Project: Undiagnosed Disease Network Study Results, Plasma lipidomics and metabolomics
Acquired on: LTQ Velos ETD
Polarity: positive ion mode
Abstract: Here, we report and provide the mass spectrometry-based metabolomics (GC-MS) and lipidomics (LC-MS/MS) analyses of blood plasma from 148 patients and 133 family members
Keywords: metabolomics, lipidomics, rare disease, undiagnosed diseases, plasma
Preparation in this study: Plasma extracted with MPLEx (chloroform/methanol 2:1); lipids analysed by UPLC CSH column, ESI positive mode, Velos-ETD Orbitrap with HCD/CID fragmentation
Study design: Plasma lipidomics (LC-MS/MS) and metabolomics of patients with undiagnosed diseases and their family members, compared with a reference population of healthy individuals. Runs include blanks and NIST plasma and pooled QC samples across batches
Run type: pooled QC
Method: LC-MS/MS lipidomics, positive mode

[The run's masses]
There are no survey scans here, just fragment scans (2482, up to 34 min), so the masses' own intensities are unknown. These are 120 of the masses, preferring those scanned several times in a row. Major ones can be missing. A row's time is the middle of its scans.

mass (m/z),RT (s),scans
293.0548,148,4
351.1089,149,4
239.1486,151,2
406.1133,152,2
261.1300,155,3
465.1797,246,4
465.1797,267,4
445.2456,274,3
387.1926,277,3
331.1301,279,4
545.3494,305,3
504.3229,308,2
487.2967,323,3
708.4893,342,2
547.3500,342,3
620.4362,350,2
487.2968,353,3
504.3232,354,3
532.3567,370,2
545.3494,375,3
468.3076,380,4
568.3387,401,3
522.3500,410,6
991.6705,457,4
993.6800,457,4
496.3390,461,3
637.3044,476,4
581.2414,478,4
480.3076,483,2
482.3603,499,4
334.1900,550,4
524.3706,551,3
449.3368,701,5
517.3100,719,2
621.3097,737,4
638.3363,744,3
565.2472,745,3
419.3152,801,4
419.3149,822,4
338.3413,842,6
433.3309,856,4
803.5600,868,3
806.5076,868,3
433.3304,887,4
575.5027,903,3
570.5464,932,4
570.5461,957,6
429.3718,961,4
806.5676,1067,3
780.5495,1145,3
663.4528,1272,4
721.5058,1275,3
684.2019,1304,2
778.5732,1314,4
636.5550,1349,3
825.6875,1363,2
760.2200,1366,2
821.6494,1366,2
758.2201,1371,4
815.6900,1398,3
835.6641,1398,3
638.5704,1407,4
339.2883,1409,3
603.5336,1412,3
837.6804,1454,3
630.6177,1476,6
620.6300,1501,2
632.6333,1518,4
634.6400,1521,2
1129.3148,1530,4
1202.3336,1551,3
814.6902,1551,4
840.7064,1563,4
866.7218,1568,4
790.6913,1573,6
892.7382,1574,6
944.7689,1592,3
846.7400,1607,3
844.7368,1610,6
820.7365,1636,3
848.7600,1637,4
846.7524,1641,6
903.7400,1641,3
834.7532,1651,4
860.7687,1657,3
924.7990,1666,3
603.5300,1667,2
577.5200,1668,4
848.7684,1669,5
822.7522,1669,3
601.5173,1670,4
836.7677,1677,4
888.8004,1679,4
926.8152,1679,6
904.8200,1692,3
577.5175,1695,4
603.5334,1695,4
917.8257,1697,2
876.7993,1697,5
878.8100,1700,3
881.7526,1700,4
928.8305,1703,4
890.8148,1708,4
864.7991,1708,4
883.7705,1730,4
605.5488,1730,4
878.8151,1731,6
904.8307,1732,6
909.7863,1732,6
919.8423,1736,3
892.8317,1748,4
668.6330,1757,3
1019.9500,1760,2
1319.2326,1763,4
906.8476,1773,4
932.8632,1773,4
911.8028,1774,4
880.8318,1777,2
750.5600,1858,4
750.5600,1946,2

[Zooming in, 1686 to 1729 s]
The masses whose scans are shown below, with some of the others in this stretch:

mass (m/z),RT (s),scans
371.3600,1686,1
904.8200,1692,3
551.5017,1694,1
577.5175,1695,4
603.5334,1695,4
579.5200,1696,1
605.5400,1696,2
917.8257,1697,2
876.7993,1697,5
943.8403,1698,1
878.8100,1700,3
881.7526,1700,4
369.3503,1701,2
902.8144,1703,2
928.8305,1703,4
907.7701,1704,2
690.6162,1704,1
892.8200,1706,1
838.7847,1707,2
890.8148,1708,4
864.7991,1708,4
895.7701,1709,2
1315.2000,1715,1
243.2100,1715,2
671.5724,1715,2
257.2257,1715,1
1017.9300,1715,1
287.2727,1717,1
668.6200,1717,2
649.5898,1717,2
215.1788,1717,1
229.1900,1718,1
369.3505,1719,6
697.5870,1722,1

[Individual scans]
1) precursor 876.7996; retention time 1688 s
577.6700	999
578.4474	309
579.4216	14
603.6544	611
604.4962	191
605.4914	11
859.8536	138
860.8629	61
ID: Composition C55H106NO6+; not identified further. A better scan would help confirm this.

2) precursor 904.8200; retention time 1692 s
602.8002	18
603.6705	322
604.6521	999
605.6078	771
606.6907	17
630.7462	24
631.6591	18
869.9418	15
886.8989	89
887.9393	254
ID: Best ion formula, uncertain: C57H108NO6+. The selected precursor is its M+2 isotope peak. Estimated probability 0.54.

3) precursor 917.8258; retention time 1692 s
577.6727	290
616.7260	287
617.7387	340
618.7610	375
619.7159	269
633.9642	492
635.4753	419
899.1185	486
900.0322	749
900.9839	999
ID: Best ion formula, uncertain: C57H109N2O6+. A better scan would help confirm this.

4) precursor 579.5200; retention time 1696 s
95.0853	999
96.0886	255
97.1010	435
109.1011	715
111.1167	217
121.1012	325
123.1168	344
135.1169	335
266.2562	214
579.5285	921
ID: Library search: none. Formula: undetermined. By mass alone: 135.1169 C10H15+, 123.1168 C9H15+, 121.1012 C9H13+, 111.1167 C8H15+, 109.1011 C8H13+, 97.1010 C7H13+, 95.0853 C7H11+.

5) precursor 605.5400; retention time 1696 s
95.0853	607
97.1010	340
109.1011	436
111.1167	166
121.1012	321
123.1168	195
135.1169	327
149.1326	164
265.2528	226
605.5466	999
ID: Best ion formula, uncertain: C39H71O4+.

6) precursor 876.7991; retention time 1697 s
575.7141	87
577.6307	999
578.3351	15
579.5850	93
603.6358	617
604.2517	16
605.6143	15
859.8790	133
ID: Composition C55H106NO6+; not identified further. A better scan would help confirm this.

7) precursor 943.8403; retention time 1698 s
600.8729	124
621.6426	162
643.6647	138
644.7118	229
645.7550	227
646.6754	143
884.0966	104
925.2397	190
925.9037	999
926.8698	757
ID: Best ion formula, uncertain: C59H111N2O6+. This ion alone may not settle the call.

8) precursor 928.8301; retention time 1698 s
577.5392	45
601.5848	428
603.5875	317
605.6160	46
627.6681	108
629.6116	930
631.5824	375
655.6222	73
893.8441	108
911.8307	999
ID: Composition C59H110NO6+; not identified further. Estimated probability 0.94. Likely class: Glycerolipids. A better scan would help confirm this.
Assigned peaks:
- 911.8307 = C59H109NO5+•
- 655.6222 = C41H83O5+
- 629.6116 = C42H79NO2+•

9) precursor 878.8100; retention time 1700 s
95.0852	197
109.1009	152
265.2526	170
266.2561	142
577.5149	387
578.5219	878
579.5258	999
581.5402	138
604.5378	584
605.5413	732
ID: Best ion formula, uncertain: C55H106NO6+. The selected precursor is its M+2 isotope peak.

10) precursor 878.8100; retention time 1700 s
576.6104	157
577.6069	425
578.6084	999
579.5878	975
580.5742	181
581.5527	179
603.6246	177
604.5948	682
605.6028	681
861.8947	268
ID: Best ion formula, uncertain: C55H106NO6+. The selected precursor is its M+2 isotope peak.

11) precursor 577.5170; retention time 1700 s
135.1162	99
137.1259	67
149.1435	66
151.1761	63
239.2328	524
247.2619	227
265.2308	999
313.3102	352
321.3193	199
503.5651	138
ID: Composition C37H69O4+; not identified further. A better scan would help confirm this.

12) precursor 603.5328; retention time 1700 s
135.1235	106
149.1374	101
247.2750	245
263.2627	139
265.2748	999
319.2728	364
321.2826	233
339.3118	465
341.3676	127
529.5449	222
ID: Best ion formula, uncertain: C39H71O4+. A better scan would help confirm this.

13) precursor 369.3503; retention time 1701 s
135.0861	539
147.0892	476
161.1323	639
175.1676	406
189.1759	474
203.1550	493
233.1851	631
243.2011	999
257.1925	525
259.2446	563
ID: Composition C27H45+; not identified further. A better scan would help confirm this. Much of the strong signal is not assigned to this ion.

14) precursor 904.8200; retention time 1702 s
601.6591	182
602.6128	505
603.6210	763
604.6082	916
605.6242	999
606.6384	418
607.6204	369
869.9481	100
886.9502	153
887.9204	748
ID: Composition C57H108NO6+; not identified further. The selected precursor is its M+2 isotope peak.

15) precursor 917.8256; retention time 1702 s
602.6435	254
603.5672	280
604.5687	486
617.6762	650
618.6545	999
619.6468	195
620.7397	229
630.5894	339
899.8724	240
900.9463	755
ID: Best ion formula, uncertain: C57H109N2O6+. This ion alone may not settle the call.

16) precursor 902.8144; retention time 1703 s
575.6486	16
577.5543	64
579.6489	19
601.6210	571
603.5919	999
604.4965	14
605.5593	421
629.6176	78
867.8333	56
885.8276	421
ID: Best ion formula, uncertain: C57H108NO6+. A better scan would help confirm this.

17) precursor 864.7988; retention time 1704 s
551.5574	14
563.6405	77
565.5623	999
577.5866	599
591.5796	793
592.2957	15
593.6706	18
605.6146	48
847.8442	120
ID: Composition C54H106NO6+; not identified further. A better scan would help confirm this.

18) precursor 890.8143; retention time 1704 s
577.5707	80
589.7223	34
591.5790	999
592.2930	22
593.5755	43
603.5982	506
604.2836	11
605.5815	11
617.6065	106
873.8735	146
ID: Composition C56H108NO6+; not identified further. A better scan would help confirm this.

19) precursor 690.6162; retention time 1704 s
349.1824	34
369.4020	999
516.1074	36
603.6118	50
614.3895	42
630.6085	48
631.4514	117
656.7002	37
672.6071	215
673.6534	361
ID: Best ion formula, uncertain: C47H80NO2+. A better scan would help confirm this. Much of the strong signal is not assigned to this ion.

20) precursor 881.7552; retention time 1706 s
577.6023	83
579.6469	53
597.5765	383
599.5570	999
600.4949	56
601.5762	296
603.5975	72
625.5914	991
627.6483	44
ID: Composition C55H102NaO6+; not identified further. A better scan would help confirm this.

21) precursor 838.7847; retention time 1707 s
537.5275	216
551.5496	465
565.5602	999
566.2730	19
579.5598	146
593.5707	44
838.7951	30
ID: Composition C52H104NO6+; not identified further.

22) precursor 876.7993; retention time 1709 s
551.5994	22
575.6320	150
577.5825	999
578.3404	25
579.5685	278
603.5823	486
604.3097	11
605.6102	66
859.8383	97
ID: Composition C55H106NO6+; not identified further. A better scan would help confirm this.

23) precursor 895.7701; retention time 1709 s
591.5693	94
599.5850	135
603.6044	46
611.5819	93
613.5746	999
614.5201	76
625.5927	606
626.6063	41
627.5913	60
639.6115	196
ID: Ion C56H104NaO6+, likely [M+Na]+ of C56H104O6; structure open. Estimated probability 0.92. Likely class: Glycerolipids. A better scan would help confirm this.
Assigned peaks:
- 627.5913 = C39H79O5+
- 625.5927 = C43H77O2+
- 613.5746 = C38H77O5+
- 603.6044 = C39H80NaO2+

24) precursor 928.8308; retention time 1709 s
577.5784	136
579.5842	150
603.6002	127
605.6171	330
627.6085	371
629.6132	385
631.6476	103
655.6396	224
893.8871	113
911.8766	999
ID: Best ion formula, uncertain: C59H110NO6+. A better scan would help confirm this.

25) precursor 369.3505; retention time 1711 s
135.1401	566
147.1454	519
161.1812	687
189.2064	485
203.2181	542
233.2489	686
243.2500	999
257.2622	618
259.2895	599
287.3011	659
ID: Composition C27H45+; not identified further. A better scan would help confirm this. Much of the strong signal is not assigned to this ion.

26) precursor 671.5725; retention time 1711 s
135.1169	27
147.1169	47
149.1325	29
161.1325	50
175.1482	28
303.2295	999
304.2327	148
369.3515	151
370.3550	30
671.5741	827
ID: Tentatively the lipid CE 18:2 (C45H76O2, [M+Na]+). Estimated probability 0.57.
Assigned peaks:
- 671.5741 = C45H76NaO2+ precursor
- 369.3515 = C27H45+
- 303.2295 = C18H32NaO2+
- 161.1325 = C12H17+
- 147.1169 = C11H15+

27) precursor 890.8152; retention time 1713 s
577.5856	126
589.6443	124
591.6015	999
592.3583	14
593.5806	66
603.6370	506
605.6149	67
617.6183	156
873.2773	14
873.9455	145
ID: Comes out with scan 23, and together they fit one molecule, C56H104O6, as [M+Na]+ there and [M+NH4]+ here. So this ion is probably C56H108NO6+.

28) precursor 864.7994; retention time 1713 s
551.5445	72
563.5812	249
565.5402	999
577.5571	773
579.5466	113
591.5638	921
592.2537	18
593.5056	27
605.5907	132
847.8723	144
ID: Best ion formula, uncertain: C54H106NO6+. Estimated probability 0.75.
Assigned peaks:
- 577.5571 = C38H73O3+

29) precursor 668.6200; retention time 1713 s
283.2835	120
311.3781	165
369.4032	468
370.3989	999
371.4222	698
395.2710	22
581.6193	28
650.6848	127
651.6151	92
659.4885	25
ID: Best ion formula, uncertain: C41H82NO5+. A better scan would help confirm this.

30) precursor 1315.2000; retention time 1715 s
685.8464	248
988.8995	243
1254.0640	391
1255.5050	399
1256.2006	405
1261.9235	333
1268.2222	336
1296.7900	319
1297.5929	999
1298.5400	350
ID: Best ion formula, uncertain: C90H156NO4+. This ion alone may not settle the call.

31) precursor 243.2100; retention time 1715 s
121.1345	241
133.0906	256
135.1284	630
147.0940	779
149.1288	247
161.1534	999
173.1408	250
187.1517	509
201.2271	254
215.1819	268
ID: Composition C18H27+; not identified further. A better scan would help confirm this. Much of the strong signal is not assigned to this ion.

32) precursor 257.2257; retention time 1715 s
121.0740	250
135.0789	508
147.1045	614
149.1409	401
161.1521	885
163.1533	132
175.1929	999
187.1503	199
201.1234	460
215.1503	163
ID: Composition C19H29+; not identified further. A better scan would help confirm this. Much of the strong signal is not assigned to this ion.

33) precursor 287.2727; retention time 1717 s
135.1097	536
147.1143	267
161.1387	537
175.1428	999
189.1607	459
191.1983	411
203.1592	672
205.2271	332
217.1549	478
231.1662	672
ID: Composition C21H35+; not identified further. A better scan would help confirm this. Much of the strong signal is not assigned to this ion.

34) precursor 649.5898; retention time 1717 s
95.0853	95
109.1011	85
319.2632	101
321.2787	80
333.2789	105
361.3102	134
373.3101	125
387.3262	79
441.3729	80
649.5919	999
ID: Comes out with scan 26, and the two masses fit one molecule, C45H76O2, as [M+Na]+ there and [M+H]+ here. Tentatively the lipid CE 18:2 (C45H76O2, [M+H]+). Estimated probability 0.51.
Assigned peaks:
- 649.5919 = C45H77O2+ precursor
- 441.3729 = C30H49O2+
- 387.3262 = C26H43O2+
- 373.3101 = C25H41O2+
- 361.3102 = C24H41O2+
- 333.2789 = C22H37O2+
- 321.2787 = C21H37O2+
- 319.2632 = C21H35O2+
- 109.1011 = C8H13+
- 95.0853 = C7H11+

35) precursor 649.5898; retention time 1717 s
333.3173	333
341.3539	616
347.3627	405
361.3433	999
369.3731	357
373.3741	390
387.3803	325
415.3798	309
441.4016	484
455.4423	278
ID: Appears at about the same time as scan 26, and together they fit one molecule, C45H76O2, as [M+Na]+ there and [M+H]+ here. The ion is then C45H77O2+.

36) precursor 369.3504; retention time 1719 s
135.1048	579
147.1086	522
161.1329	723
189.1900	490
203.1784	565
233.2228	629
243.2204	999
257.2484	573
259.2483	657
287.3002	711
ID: Composition C27H45+; not identified further. A better scan would help confirm this. Much of the strong signal is not assigned to this ion.

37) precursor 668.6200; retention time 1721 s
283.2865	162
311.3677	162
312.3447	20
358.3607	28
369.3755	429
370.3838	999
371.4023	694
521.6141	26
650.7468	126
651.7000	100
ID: Best ion formula, uncertain: C41H82NO5+. A better scan would help confirm this.

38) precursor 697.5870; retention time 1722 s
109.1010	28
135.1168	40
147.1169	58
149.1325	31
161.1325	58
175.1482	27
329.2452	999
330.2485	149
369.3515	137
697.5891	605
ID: Ion C47H78NaO2+, likely [M+Na]+ of C47H78O2; structure open. Estimated probability 0.94.
Assigned peaks:
- 697.5891 = C47H78NaO2+ precursor
- 369.3515 = C27H45+
- 329.2452 = C20H34NaO2+
- 161.1325 = C12H17+
- 147.1169 = C11H15+

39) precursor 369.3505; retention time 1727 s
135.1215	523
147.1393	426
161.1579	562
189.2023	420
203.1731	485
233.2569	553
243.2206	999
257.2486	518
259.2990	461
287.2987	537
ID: Best ion formula, uncertain: C27H45+. A better scan would help confirm this. Much of the strong signal is not assigned to this ion.

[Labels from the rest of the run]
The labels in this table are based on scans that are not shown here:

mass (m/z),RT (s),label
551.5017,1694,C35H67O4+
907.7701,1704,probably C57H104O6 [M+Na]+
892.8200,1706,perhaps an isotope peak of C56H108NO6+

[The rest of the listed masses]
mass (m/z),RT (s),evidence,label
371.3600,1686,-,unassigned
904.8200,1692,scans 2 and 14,perhaps an isotope peak of C57H108NO6+
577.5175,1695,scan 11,probably C37H69O4+
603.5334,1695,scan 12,tentatively C39H71O4+
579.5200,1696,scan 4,unassigned
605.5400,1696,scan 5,perhaps an isotope peak of C39H71O4+
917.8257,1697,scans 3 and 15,tentatively C57H109N2O6+
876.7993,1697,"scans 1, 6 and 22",probably C55H106NO6+
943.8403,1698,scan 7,tentatively C59H111N2O6+
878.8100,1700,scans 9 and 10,perhaps an isotope peak of C55H106NO6+
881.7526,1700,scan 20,probably C55H102NaO6+
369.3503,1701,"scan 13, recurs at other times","probably C27H45+ (the spectrum may be mixed) (perhaps background, or a peak's tail)"
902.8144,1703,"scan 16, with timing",probably [M+NH4]+ of the molecule that gives 907.7701 (C57H104O6)
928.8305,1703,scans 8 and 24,probably C59H110NO6+
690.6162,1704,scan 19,tentatively C47H80NO2+ (the spectrum may be mixed)
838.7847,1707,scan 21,probably C52H104NO6+
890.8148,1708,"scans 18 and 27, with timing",probably [M+NH4]+ of the molecule that gives 895.7701 (C56H104O6)
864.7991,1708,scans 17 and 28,probably C54H106NO6+
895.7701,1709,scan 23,probably C56H104O6 [M+Na]+
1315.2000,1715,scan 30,tentatively C90H156NO4+
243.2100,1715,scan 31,probably C18H27+ (the spectrum may be mixed)
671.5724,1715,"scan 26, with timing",probably [M+Na]+ of the molecule that gives 649.5898 (tentatively CE 18:2)
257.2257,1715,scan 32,probably C19H29+ (the spectrum may be mixed)
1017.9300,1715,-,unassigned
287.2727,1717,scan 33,probably C21H35+ (the spectrum may be mixed)
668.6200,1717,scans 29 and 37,tentatively C41H82NO5+
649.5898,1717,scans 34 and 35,"tentatively CE 18:2, C45H76O2 [M+H]+"
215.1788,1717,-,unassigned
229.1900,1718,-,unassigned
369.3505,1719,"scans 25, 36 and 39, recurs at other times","probably C27H45+ (the spectrum may be mixed) (perhaps background, or a peak's tail)"
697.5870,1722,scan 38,probably C47H78O2 [M+Na]+

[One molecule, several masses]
- At 1704 s, 2 masses probably come from one molecule, C57H104O6: 907.7701 [M+Na]+ and 902.8144 [M+NH4]+.
- At 1709 s, 2 masses probably come from one molecule, C56H104O6: 895.7701 [M+Na]+ and 890.8148 [M+NH4]+.
- At 1717 s, 2 masses probably come from one molecule, tentatively CE 18:2 (C45H76O2): 649.5898 [M+H]+ and 671.5724 [M+Na]+.